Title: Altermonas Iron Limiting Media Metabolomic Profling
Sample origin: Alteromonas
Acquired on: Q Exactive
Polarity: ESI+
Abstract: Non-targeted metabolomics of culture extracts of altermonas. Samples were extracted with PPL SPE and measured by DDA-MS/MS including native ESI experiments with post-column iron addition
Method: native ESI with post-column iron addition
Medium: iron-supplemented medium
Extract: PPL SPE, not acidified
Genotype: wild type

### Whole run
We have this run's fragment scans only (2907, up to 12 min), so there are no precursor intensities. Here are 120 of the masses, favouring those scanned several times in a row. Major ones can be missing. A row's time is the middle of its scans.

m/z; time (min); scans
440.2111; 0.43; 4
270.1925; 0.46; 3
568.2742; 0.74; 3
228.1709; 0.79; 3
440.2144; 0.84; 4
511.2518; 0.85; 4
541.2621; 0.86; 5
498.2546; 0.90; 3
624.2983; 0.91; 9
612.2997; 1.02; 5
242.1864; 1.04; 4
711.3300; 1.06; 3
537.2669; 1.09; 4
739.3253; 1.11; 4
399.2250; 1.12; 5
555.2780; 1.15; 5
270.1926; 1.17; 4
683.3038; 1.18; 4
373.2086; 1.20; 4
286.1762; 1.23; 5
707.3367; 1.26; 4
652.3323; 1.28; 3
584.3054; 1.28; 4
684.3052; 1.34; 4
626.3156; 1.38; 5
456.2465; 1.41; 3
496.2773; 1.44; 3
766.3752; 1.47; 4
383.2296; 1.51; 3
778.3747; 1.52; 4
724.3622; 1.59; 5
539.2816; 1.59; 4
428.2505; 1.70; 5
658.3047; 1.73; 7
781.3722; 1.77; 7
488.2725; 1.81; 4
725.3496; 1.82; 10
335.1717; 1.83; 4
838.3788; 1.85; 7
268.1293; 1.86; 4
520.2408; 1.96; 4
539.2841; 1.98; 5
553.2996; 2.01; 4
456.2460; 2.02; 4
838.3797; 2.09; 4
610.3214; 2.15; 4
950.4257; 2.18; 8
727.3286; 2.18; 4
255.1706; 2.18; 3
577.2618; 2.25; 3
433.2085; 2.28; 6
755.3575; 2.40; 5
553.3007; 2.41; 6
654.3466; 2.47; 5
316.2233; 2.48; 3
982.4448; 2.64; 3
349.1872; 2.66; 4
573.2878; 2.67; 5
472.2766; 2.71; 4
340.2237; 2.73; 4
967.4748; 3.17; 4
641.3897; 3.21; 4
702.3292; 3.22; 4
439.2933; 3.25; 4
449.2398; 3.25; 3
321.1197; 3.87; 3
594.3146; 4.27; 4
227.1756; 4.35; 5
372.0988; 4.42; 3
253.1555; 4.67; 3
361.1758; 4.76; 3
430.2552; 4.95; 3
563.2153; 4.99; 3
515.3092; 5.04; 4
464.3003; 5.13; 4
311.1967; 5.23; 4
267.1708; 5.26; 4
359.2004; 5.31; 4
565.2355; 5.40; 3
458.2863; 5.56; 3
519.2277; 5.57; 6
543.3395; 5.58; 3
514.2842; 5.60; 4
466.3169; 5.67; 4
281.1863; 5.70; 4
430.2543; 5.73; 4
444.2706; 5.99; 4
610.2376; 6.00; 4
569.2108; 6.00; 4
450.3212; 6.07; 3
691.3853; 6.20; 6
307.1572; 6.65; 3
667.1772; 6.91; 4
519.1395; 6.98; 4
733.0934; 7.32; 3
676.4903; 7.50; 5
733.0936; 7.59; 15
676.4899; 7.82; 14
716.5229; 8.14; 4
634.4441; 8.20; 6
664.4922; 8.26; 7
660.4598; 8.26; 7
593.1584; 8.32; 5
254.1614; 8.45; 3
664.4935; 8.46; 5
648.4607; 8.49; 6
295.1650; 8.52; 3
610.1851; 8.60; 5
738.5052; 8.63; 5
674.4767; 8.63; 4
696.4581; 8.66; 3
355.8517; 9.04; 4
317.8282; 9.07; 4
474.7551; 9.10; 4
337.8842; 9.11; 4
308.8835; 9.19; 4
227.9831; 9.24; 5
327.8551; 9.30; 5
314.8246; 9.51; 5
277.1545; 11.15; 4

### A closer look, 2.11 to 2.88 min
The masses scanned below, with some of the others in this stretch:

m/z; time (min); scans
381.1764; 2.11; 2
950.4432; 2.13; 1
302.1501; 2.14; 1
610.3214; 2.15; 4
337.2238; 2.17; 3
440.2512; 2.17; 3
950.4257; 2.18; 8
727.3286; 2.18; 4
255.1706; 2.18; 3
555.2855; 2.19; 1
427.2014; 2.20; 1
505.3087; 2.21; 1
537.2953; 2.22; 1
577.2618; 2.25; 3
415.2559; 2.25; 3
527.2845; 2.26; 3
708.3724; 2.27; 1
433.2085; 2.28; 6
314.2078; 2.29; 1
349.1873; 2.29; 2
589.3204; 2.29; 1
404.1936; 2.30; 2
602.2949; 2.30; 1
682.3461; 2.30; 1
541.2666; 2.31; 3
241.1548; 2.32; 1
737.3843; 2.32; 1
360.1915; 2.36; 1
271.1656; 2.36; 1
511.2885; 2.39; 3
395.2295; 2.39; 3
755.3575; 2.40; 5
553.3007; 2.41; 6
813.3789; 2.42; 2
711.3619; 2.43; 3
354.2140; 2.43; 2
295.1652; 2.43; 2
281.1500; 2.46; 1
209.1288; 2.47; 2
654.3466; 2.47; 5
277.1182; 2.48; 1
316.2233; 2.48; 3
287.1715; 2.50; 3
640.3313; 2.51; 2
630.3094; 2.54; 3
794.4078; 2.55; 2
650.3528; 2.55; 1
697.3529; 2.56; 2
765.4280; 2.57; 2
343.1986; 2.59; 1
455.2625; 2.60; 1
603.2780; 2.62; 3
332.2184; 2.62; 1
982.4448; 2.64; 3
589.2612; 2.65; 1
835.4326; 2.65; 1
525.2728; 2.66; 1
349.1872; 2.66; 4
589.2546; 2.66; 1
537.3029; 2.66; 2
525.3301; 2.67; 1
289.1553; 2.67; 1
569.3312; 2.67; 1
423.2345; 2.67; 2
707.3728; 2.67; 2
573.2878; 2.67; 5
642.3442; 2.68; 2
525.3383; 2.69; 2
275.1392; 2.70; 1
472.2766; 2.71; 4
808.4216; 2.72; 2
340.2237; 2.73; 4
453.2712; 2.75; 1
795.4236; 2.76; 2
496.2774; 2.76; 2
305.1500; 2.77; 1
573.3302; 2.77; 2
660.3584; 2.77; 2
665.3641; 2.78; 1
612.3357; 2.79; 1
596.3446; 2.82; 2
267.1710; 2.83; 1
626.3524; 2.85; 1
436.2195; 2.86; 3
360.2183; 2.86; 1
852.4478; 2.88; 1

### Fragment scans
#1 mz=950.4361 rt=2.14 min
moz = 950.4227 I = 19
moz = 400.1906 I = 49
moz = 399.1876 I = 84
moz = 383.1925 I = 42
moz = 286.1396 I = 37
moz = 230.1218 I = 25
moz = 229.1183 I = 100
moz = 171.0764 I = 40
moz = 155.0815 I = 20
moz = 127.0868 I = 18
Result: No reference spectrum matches. Formula: undetermined. Low-mass fragments fit 171.0764 C7H11N2O3+, 127.0868 C6H11N2O+.

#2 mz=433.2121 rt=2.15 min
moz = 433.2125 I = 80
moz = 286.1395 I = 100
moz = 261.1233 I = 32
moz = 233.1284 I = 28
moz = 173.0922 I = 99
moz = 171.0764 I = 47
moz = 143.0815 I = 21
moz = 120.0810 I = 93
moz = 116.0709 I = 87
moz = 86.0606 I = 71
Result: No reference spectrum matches. Formula candidates: C18H33N4O6S+, score 0.41. Low-mass fragments fit 173.0922 C7H13N2O3+, 171.0764 C7H11N2O3+, 143.0815 C6H11N2O2+, 120.0810 C8H10N+, 116.0709 C5H10NO2+, 86.0606 C4H8NO+.

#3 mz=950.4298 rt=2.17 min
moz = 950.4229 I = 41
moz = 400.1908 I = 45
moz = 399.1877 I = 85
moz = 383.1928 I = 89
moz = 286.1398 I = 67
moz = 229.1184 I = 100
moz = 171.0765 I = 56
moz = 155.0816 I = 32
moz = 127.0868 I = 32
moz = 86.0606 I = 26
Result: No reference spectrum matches. Formula: undetermined. Low-mass fragments fit 171.0765 C7H11N2O3+, 155.0816 C7H11N2O2+, 127.0868 C6H11N2O+, 86.0606 C4H8NO+.

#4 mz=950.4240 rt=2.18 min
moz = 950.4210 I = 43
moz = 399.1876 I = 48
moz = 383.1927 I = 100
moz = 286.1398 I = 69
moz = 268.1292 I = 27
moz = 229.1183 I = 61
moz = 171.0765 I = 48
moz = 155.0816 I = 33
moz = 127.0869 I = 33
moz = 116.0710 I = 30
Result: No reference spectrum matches. Formula: undetermined. Low-mass fragments fit 171.0765 C7H11N2O3+, 155.0816 C7H11N2O2+, 127.0869 C6H11N2O+, 116.0710 C5H10NO2+.

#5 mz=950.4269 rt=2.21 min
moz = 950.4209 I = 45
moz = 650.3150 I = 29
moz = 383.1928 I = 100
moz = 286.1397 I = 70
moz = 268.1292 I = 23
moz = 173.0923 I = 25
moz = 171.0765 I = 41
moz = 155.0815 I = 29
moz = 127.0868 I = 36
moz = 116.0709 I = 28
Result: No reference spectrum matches. Formula: undetermined. Low-mass fragments fit 173.0923 C7H13N2O3+, 171.0765 C7H11N2O3+, 127.0868 C6H11N2O+, 116.0709 C5H10NO2+.

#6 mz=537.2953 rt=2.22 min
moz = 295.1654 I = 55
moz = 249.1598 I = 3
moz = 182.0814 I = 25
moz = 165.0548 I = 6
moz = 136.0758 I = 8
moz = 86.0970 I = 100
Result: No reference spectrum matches. Formula candidates: C31H41N2O6+, score 0.18. Low-mass fragments fit 136.0758 C8H10NO+, 86.0970 C5H12N+.

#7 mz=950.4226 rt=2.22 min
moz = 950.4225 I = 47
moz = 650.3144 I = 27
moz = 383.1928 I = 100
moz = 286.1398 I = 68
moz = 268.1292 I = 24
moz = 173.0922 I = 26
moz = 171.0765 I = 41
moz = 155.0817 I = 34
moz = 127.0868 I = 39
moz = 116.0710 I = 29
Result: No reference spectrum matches. Formula: undetermined. Low-mass fragments fit 173.0922 C7H13N2O3+, 171.0765 C7H11N2O3+, 155.0817 C7H11N2O2+, 127.0868 C6H11N2O+, 116.0710 C5H10NO2+.

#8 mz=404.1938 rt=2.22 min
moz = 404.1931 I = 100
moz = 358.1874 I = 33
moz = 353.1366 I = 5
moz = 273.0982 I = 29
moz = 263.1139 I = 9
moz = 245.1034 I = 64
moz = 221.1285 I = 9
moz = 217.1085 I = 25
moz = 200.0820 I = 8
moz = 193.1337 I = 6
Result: Ion formula probably C19H26N5O5+.
Assigned peaks:
- m/z 193.1337 C11H17N2O+
- m/z 200.0820 C11H10N3O+
- m/z 217.1085 C11H13N4O+
- m/z 221.1285 C12H17N2O2+
- m/z 245.1034 C12H13N4O2+
- m/z 263.1139 C12H15N4O3+
- m/z 273.0982 C13H13N4O3+
- m/z 358.1874 C18H24N5O3+ (loss of CH2O2)
- m/z 404.1931 C19H26N5O5+ precursor

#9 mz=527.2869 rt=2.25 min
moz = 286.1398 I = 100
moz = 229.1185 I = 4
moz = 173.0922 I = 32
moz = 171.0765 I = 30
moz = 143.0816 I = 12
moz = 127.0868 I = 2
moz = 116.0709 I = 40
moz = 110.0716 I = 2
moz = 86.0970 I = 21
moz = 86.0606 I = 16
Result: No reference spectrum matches. Formula candidates: C28H39N4O6+, score 0.10. Low-mass fragments fit 173.0922 C7H13N2O3+, 171.0765 C7H11N2O3+, 143.0816 C6H11N2O2+, 116.0709 C5H10NO2+, 86.0970 C5H12N+, 86.0606 C4H8NO+.

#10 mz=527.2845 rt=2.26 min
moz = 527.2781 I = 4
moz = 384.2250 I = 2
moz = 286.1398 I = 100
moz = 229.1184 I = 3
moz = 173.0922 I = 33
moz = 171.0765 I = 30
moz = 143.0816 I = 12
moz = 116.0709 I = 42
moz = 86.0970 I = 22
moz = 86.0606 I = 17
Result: Ion formula probably C23H39N6O8+.
Assigned peaks:
- m/z 86.0606 C4H8NO+
- m/z 86.0970 C5H12N+
- m/z 116.0709 C5H10NO2+
- m/z 143.0816 C6H11N2O2+
- m/z 171.0765 C7H11N2O3+
- m/z 173.0922 C7H13N2O3+
- m/z 286.1398 C12H20N3O5+
- m/z 527.2781 C23H39N6O8+ precursor

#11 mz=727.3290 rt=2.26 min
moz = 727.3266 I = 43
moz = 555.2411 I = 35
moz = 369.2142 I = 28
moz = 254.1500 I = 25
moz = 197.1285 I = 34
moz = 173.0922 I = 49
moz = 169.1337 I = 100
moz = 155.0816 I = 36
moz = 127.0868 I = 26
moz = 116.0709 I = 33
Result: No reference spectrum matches. Formula: undetermined. Low-mass fragments fit 173.0922 C7H13N2O3+, 155.0816 C7H11N2O2+, 127.0868 C6H11N2O+, 116.0709 C5H10NO2+.

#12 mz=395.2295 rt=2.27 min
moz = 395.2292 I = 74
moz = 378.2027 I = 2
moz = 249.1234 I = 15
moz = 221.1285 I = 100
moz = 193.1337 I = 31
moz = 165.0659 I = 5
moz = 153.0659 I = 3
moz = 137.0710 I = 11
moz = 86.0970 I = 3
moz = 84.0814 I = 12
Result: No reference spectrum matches. Formula candidates: C19H31N4O5+, score 0.81. If right, neutral C19H30N4O5, [M+H]+. Assuming C19H31N4O5+: peaks explained: 249.1234 C13H17N2O3+, 221.1285 C12H17N2O2+, 193.1337 C11H17N2O+, 165.0659 C8H9N2O2+, 137.0710 C7H9N2O+, 84.0814 C5H10N+.

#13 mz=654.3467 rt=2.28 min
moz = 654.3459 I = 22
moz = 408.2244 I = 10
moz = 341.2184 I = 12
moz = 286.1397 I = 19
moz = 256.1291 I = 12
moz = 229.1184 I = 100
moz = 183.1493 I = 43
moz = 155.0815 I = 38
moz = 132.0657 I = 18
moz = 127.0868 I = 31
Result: Likely formula C29H47N7O10 ([M+H]+, ion C29H48N7O10+). Class: Polypeptides.
Assigned peaks:
- m/z 127.0868 C6H11N2O+
- m/z 132.0657 C5H10NO3+
- m/z 155.0815 C7H11N2O2+
- m/z 183.1493 C10H19N2O+
- m/z 229.1184 C10H17N2O4+
- m/z 256.1291 C11H18N3O4+
- m/z 286.1397 C12H20N3O5+
- m/z 654.3459 C29H48N7O10+ precursor

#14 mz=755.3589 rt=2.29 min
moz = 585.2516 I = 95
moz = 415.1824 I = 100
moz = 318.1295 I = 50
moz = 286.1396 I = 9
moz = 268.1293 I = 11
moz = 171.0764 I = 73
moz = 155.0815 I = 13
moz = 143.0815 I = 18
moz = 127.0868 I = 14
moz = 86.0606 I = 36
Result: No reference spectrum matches. Formula: undetermined. Low-mass fragments fit 171.0764 C7H11N2O3+, 143.0815 C6H11N2O2+, 127.0868 C6H11N2O+, 86.0606 C4H8NO+.

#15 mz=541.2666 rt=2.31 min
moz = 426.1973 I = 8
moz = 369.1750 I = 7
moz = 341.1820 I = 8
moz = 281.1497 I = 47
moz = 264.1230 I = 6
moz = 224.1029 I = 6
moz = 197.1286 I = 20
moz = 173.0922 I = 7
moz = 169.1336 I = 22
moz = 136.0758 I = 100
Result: Likely formula C25H40N4O7S ([M+H]+, ion C25H41N4O7S+). Class: Polypeptides. This scan alone may not settle the call.
Assigned peaks:
- m/z 136.0758 C8H10NO+
- m/z 169.1336 C9H17N2O+
- m/z 173.0922 C7H13N2O3+
- m/z 197.1286 C10H17N2O2+
- m/z 224.1029 C10H14N3O3+
- m/z 264.1230 C14H18NO4+
- m/z 281.1497 C14H21N2O4+
- m/z 341.1820 C15H25N4O5+
- m/z 369.1750 C19H29O5S+

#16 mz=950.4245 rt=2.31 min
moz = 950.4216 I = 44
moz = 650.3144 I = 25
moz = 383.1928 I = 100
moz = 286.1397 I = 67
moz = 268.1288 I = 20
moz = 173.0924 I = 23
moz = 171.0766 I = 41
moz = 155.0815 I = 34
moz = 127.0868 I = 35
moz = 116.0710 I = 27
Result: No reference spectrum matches. Formula: undetermined. Low-mass fragments fit 173.0924 C7H13N2O3+, 171.0766 C7H11N2O3+, 127.0868 C6H11N2O+, 116.0710 C5H10NO2+.

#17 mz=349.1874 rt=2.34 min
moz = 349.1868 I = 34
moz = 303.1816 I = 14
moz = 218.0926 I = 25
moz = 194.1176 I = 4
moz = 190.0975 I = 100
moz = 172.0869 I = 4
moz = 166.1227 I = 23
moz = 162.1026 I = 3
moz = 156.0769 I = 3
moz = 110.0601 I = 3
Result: Ion formula probably C17H25N4O4+.
Assigned peaks:
- m/z 166.1227 C10H16NO+
- m/z 190.0975 C10H12N3O+
- m/z 218.0926 C11H12N3O2+
- m/z 303.1816 C16H23N4O2+ (loss of CH2O2)
- m/z 349.1868 C17H25N4O4+ precursor

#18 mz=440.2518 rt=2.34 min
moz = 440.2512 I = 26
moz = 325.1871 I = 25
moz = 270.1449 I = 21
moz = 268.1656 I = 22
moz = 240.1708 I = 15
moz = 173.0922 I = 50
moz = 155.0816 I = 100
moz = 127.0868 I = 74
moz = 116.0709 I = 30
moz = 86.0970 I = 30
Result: [M+H]+ of C20H33N5O6; a weak lead is CC(C)CC(NC(=O)C1CCCN1C(=O)CN)C(=O)NCC(=O)N1CCCC1C(=O)O or something close to it. Class: Polypeptides.
Assigned peaks:
- m/z 86.0970 C5H12N+
- m/z 116.0709 C5H10NO2+
- m/z 127.0868 C6H11N2O+
- m/z 155.0816 C7H11N2O2+
- m/z 173.0922 C7H13N2O3+
- m/z 240.1708 C12H22N3O2+
- m/z 268.1656 C13H22N3O3+
- m/z 270.1449 C12H20N3O4+
- m/z 325.1871 C15H25N4O4+
- m/z 440.2512 C20H34N5O6+ precursor

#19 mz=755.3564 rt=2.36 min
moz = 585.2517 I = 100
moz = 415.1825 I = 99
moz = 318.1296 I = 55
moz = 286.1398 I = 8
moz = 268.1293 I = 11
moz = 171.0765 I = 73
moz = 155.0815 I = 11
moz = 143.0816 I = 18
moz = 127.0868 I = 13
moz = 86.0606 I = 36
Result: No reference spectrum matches. Formula candidates: C31H55N4O17+, score 0.64. If right, neutral C31H54N4O17, [M+H]+. Assuming C31H55N4O17+: fragments: 286.1398 C12H20N3O5+, 268.1293 C12H18N3O4+, 171.0765 C7H11N2O3+, 155.0815 C7H11N2O2+, 143.0816 C6H11N2O2+, 127.0868 C6H11N2O+, 86.0606 C4H8NO+.

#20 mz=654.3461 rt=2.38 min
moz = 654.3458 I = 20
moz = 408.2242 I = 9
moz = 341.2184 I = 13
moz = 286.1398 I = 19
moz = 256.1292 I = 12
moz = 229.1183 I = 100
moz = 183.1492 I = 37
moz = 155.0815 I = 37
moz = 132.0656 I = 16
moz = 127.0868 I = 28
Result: Likely formula C29H47N7O10 ([M+H]+, ion C29H48N7O10+). Class: Polypeptides.
Assigned peaks:
- m/z 127.0868 C6H11N2O+
- m/z 132.0656 C5H10NO3+
- m/z 155.0815 C7H11N2O2+
- m/z 183.1492 C10H19N2O+
- m/z 229.1183 C10H17N2O4+
- m/z 256.1292 C11H18N3O4+
- m/z 286.1398 C12H20N3O5+
- m/z 654.3458 C29H48N7O10+ precursor

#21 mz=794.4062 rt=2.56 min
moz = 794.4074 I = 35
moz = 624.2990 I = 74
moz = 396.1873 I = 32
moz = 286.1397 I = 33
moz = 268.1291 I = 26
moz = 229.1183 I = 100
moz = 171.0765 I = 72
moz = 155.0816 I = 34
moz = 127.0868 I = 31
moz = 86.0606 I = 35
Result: Ion formula probably C35H56N9O12+.
Assigned peaks:
- m/z 86.0606 C4H8NO+
- m/z 127.0868 C6H11N2O+
- m/z 155.0816 C7H11N2O2+
- m/z 171.0765 C7H11N2O3+
- m/z 229.1183 C10H17N2O4+
- m/z 268.1291 C12H18N3O4+
- m/z 286.1397 C12H20N3O5+
- m/z 794.4074 C35H56N9O12+ precursor

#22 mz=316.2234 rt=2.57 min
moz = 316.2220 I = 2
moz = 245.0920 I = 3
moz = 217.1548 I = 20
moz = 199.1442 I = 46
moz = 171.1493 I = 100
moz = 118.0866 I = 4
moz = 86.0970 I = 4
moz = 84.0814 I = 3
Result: [M+H]+ of C15H29N3O4; a weak lead is CC(C)C(N)C(=O)NC(C(=O)NC(C(=O)O)C(C)C)C(C)C or something close to it.
Assigned peaks:
- m/z 118.0866 C5H12NO2+
- m/z 171.1493 C9H19N2O+
- m/z 199.1442 C10H19N2O2+
- m/z 217.1548 C10H21N2O3+ (loss of C5H9NO)
- m/z 316.2220 C15H30N3O4+ precursor
Chance of each structure for C15H29N3O4 [M+H]+:
- CC(C)C(N)C(=O)NC(C(=O)NC(C(=O)O)C(C)C)C(C)C, p=44%
- not listed, p=56%

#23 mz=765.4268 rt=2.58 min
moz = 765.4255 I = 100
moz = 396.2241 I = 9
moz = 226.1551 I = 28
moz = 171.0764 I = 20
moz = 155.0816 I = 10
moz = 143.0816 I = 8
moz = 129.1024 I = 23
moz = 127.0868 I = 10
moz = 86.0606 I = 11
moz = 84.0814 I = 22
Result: Likely formula C34H56N10O10 ([M+H]+, ion C34H57N10O10+).
Assigned peaks:
- m/z 84.0814 C5H10N+
- m/z 86.0606 C4H8NO+
- m/z 127.0868 C6H11N2O+
- m/z 129.1024 C6H13N2O+
- m/z 143.0816 C6H11N2O2+
- m/z 155.0816 C7H11N2O2+
- m/z 171.0764 C7H11N2O3+
- m/z 226.1551 C11H20N3O2+
- m/z 765.4255 C34H57N10O10+ precursor

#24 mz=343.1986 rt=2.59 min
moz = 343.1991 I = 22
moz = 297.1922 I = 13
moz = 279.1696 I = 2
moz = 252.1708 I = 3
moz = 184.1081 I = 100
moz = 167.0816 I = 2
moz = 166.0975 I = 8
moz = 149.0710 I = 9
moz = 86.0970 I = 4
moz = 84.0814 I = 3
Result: Ion formula probably C15H27N4O5+. This spectrum alone may not be enough to confirm it.
Assigned peaks:
- m/z 86.0970 C5H12N+
- m/z 149.0710 C8H9N2O+
- m/z 166.0975 C8H12N3O+
- m/z 184.1081 C8H14N3O2+
- m/z 297.1922 C14H25N4O3+ (loss of CH2O2)
- m/z 343.1991 C15H27N4O5+ precursor

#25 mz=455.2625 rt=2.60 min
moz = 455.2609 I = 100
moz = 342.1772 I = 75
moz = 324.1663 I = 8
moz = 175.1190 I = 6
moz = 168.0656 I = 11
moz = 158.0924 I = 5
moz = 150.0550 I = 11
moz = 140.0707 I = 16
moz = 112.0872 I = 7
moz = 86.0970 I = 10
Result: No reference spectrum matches. Formula candidates: C20H35N6O6+, score 0.29. Low-mass fragments fit 158.0924 C6H12N3O2+, 140.0707 C7H10NO2+, 86.0970 C5H12N+.

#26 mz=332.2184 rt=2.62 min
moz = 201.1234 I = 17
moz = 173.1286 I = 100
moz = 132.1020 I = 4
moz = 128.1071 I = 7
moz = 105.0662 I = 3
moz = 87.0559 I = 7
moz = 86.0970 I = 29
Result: Likely formula C15H29N3O5 ([M+H]+, ion C15H30N3O5+). Class: Carboxylic acids and derivatives.
Assigned peaks:
- m/z 86.0970 C5H12N+
- m/z 87.0559 C3H7N2O+
- m/z 128.1071 C7H14NO+
- m/z 132.1020 C6H14NO2+
- m/z 173.1286 C8H17N2O2+
- m/z 201.1234 C9H17N2O3+
Chance of each structure for C15H29N3O5 [M+H]+:
- Ser-Ile-Ile, CCC(C)C(NC(=O)C(NC(=O)C(N)CO)C(C)CC)C(=O)O, p=16%
- Ser-Ile-Leu, CCC(C)C(NC(=O)C(N)CO)C(=O)NC(CC(C)C)C(=O)O, p=10%
- Ser-Leu-Leu, CC(C)CC(NC(=O)C(CC(C)C)NC(=O)C(N)CO)C(=O)O, p=4%
- Ser-Leu-Ile, CCC(C)C(NC(=O)C(CC(C)C)NC(=O)C(N)CO)C(=O)O, p=4%
- not listed, p=66%

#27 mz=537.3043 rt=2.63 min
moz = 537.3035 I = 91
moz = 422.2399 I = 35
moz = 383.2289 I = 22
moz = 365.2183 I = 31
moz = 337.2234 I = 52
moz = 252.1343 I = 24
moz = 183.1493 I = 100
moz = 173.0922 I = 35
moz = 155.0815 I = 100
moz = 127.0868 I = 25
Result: [M+H]+ of C25H40N6O7; a weak lead is CCC(C)C(NC(=O)C1CCCN1C(=O)CNC(=O)C1CCCN1)C(=O)NCC(=O)N1CCCC1C(=O)O or something close to it.
Assigned peaks:
- m/z 127.0868 C6H11N2O+
- m/z 155.0815 C7H11N2O2+
- m/z 173.0922 C7H13N2O3+
- m/z 183.1493 C10H19N2O+
- m/z 252.1343 C12H18N3O3+
- m/z 365.2183 C18H29N4O4+
- m/z 383.2289 C18H31N4O5+
- m/z 422.2399 C20H32N5O5+
- m/z 537.3035 C25H41N6O7+ precursor
Chance of each structure for C25H40N6O7 [M+H]+:
- CCC(C)C(NC(=O)C1CCCN1C(=O)CNC(=O)C1CCCN1)C(=O)NCC(=O)N1CCCC1C(=O)O, p=29%
- CC(C)CC(NC(=O)C1CCCN1C(=O)CNC(=O)C1CCCN1)C(=O)NCC(=O)N1CCCC1C(=O)O (in silico), p=7%
- not listed, p=64%

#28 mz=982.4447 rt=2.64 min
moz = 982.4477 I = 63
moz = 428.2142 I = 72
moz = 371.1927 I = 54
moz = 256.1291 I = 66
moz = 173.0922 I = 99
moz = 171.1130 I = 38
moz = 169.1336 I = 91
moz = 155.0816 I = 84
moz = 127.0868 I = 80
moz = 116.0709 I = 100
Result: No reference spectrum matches. Formula: undetermined. Low-mass fragments fit 173.0922 C7H13N2O3+, 171.1130 C8H15N2O2+, 155.0816 C7H11N2O2+, 127.0868 C6H11N2O+, 116.0709 C5H10NO2+.

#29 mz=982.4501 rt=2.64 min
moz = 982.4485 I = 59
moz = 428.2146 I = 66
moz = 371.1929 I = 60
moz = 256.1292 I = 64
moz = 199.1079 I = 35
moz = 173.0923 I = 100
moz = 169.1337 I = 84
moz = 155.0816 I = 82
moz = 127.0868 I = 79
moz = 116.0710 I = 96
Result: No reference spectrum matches. Formula: undetermined. Low-mass fragments fit 173.0923 C7H13N2O3+, 169.1337 C9H17N2O+, 155.0816 C7H11N2O2+, 127.0868 C6H11N2O+, 116.0710 C5H10NO2+.

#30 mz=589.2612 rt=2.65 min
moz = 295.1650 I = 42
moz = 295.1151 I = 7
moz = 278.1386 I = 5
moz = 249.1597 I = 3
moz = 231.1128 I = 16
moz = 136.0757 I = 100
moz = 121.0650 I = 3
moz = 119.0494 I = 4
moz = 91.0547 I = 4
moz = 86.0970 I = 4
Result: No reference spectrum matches. Formula candidates: C26H41N2O13+, score 0.33.

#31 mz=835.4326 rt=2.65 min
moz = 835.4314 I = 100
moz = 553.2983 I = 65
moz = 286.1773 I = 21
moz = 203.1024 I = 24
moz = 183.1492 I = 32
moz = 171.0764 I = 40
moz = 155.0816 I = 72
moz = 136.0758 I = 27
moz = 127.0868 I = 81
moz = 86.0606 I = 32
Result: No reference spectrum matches. Formula: undetermined. Low-mass fragments fit 171.0764 C7H11N2O3+, 155.0816 C7H11N2O2+, 136.0758 C8H10NO+, 127.0868 C6H11N2O+, 86.0606 C4H8NO+.

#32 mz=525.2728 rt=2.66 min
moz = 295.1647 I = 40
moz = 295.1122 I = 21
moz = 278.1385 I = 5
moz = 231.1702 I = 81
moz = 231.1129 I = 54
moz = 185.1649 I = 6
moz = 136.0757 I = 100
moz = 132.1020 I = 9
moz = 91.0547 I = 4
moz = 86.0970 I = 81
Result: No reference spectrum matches. Formula: undetermined. Low-mass fragments fit 132.1020 C6H14NO2+, 86.0970 C5H12N+.

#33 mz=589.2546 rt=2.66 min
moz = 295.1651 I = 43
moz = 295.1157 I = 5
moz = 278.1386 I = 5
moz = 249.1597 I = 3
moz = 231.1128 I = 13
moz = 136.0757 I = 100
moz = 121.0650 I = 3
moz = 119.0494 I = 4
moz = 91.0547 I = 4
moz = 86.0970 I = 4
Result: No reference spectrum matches. Formula candidates: C33H37N2O8+, score 0.13. Low-mass fragments fit 136.0757 C8H10NO+.

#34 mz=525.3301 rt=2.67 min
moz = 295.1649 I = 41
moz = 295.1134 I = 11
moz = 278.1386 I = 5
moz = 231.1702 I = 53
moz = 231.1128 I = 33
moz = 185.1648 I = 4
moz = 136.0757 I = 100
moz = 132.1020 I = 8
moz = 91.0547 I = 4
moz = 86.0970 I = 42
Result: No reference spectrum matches. Formula candidates: C26H45N4O7+, score 0.08. Low-mass fragments fit 132.1020 C6H14NO2+, 86.0970 C5H12N+.

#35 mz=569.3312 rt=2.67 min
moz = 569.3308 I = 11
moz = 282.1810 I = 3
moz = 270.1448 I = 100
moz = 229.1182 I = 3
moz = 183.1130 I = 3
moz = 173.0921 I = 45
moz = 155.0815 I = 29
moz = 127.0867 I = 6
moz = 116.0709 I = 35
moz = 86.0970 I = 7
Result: Ion formula probably C26H45N6O8+. Class: Polypeptides.
Assigned peaks:
- m/z 86.0970 C5H12N+
- m/z 116.0709 C5H10NO2+
- m/z 127.0867 C6H11N2O+
- m/z 155.0815 C7H11N2O2+
- m/z 173.0921 C7H13N2O3+
- m/z 270.1448 C12H20N3O4+
- m/z 569.3308 C26H45N6O8+ precursor

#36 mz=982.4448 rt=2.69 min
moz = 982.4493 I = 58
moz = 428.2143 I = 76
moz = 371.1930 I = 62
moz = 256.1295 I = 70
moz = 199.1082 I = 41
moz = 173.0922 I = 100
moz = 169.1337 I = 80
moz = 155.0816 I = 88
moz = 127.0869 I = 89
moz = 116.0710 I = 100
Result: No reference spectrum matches. Formula: undetermined. Low-mass fragments fit 173.0922 C7H13N2O3+, 169.1337 C9H17N2O+, 155.0816 C7H11N2O2+, 127.0869 C6H11N2O+, 116.0710 C5H10NO2+.

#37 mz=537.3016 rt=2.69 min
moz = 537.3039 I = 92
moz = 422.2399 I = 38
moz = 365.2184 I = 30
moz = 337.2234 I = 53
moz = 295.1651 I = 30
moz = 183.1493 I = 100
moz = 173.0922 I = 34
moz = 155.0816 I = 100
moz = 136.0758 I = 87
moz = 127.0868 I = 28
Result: [M+H]+ of C25H40N6O7; a weak lead is CCC(C)C(NC(=O)C1CCCN1C(=O)CNC(=O)C1CCCN1)C(=O)NCC(=O)N1CCCC1C(=O)O or something close to it. Class: Polypeptides.
Assigned peaks:
- m/z 127.0868 C6H11N2O+
- m/z 136.0758 C8H10NO+
- m/z 155.0816 C7H11N2O2+
- m/z 173.0922 C7H13N2O3+
- m/z 183.1493 C10H19N2O+
- m/z 295.1651 C15H23N2O4+
- m/z 365.2184 C18H29N4O4+
- m/z 422.2399 C20H32N5O5+
- m/z 537.3039 C25H41N6O7+ precursor
Chance of each structure for C25H40N6O7 [M+H]+:
- CCC(C)C(NC(=O)C1CCCN1C(=O)CNC(=O)C1CCCN1)C(=O)NCC(=O)N1CCCC1C(=O)O, p=29%
- CC(C)CC(NC(=O)C1CCCN1C(=O)CNC(=O)C1CCCN1)C(=O)NCC(=O)N1CCCC1C(=O)O (in silico), p=7%
- not listed, p=64%

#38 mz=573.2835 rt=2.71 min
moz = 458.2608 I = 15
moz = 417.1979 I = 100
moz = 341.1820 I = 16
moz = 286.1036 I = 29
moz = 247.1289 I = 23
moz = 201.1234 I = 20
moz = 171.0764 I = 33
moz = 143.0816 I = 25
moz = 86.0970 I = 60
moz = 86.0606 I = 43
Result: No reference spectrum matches. Formula: undetermined. Low-mass fragments fit 171.0764 C7H11N2O3+, 143.0816 C6H11N2O2+, 86.0970 C5H12N+, 86.0606 C4H8NO+.

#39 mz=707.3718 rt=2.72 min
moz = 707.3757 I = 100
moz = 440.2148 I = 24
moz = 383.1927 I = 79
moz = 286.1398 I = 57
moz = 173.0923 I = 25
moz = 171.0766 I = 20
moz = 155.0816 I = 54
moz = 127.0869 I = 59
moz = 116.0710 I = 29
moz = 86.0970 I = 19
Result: Ion formula probably C32H51N8O10+.
Assigned peaks:
- m/z 86.0970 C5H12N+
- m/z 116.0710 C5H10NO2+
- m/z 127.0869 C6H11N2O+
- m/z 155.0816 C7H11N2O2+
- m/z 171.0766 C7H11N2O3+
- m/z 173.0923 C7H13N2O3+
- m/z 286.1398 C12H20N3O5+
- m/z 440.2148 C19H30N5O7+
- m/z 707.3757 C32H51N8O10+ precursor

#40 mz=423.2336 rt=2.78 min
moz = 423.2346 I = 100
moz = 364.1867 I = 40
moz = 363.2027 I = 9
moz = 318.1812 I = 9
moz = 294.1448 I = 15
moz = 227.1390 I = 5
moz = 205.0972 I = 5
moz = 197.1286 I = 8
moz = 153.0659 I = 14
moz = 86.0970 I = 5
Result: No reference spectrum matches. Formula candidates: C19H31N6O5+, score 0.09. Low-mass fragments fit 153.0659 C7H9N2O2+, 86.0970 C5H12N+.

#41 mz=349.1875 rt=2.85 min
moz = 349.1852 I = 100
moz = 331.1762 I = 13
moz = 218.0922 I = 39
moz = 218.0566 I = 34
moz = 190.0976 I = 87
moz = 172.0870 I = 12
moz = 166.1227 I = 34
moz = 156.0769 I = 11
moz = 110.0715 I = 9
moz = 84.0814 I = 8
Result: Ion formula probably C17H25N4O4+. Class: Carboxylic acids and derivatives.
Assigned peaks:
- m/z 84.0814 C5H10N+
- m/z 110.0715 C5H8N3+
- m/z 156.0769 C6H10N3O2+
- m/z 166.1227 C10H16NO+
- m/z 172.0870 C10H10N3+
- m/z 190.0976 C10H12N3O+
- m/z 218.0566 C10H8N3O3+
- m/z 218.0922 C11H12N3O2+
- m/z 331.1762 C17H23N4O3+ (loss of H2O)
- m/z 349.1852 C17H25N4O4+ precursor

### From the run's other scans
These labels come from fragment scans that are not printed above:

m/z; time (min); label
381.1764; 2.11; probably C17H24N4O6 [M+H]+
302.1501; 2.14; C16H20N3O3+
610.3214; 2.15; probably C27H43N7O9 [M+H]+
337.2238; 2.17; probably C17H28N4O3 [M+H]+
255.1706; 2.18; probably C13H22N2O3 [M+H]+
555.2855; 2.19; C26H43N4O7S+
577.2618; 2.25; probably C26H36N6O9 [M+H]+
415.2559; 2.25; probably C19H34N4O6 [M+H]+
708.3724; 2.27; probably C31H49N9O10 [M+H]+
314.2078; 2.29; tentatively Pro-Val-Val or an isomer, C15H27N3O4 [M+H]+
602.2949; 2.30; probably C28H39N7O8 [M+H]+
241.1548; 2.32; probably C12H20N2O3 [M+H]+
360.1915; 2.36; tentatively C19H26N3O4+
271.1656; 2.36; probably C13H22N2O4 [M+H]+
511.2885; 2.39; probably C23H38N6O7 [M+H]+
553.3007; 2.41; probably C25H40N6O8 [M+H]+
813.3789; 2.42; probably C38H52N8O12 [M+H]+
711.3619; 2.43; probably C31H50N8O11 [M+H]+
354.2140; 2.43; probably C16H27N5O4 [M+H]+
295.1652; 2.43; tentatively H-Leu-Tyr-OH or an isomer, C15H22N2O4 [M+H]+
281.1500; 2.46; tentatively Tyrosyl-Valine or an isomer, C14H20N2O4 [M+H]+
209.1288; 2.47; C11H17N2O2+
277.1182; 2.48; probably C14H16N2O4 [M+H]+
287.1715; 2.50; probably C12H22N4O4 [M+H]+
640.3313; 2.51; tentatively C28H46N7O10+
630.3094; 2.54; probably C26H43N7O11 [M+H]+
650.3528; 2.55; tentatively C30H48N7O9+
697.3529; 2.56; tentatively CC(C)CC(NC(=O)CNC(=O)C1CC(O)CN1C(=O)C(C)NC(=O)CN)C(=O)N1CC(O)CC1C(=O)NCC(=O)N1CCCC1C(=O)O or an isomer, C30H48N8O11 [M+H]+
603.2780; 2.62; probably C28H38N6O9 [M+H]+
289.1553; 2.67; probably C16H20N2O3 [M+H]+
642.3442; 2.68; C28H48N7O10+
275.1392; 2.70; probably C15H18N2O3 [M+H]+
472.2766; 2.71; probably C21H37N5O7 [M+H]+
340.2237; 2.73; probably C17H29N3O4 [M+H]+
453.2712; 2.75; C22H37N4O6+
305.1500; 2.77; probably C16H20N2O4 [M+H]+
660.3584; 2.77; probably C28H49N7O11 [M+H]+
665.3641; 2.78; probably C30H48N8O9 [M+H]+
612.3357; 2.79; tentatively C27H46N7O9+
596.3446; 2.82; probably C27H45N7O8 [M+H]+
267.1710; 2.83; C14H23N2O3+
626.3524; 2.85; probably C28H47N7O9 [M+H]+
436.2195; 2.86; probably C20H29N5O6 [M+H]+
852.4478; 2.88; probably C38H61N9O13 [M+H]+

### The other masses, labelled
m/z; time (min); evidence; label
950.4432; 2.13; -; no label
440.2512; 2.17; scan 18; tentatively CC(C)CC(NC(=O)C1CCCN1C(=O)CN)C(=O)NCC(=O)N1CCCC1C(=O)O or an isomer, C20H33N5O6 [M+H]+
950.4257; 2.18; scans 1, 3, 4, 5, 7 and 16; no label
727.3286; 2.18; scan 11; no label
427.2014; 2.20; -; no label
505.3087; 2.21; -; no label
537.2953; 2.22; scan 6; no label
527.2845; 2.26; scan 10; tentatively C23H39N6O8+
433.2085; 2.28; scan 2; no label
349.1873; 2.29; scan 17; tentatively C17H25N4O4+
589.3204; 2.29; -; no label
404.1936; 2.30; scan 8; tentatively C19H26N5O5+
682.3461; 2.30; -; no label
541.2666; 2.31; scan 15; probably C25H40N4O7S [M+H]+
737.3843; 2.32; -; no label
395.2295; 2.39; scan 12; no label
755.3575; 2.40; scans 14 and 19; no label
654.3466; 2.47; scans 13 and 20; probably C29H47N7O10 [M+H]+
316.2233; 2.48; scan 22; tentatively CC(C)C(N)C(=O)NC(C(=O)NC(C(=O)O)C(C)C)C(C)C or an isomer, C15H29N3O4 [M+H]+
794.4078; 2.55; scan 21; tentatively C35H56N9O12+
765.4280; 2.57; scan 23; probably C34H56N10O10 [M+H]+
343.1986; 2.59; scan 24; tentatively C15H27N4O5+
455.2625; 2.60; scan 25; no label
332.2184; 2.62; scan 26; probably C15H29N3O5 [M+H]+
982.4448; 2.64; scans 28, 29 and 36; no label
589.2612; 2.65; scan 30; no label
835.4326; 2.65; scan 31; no label
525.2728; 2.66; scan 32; no label
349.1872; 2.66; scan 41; tentatively C17H25N4O4+
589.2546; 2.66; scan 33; no label
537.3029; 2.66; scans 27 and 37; tentatively CCC(C)C(NC(=O)C1CCCN1C(=O)CNC(=O)C1CCCN1)C(=O)NCC(=O)N1CCCC1C(=O)O or an isomer, C25H40N6O7 [M+H]+
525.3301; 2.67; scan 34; no label
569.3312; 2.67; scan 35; tentatively C26H45N6O8+
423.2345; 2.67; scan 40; no label
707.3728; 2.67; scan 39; tentatively C32H51N8O10+
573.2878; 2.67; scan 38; no label
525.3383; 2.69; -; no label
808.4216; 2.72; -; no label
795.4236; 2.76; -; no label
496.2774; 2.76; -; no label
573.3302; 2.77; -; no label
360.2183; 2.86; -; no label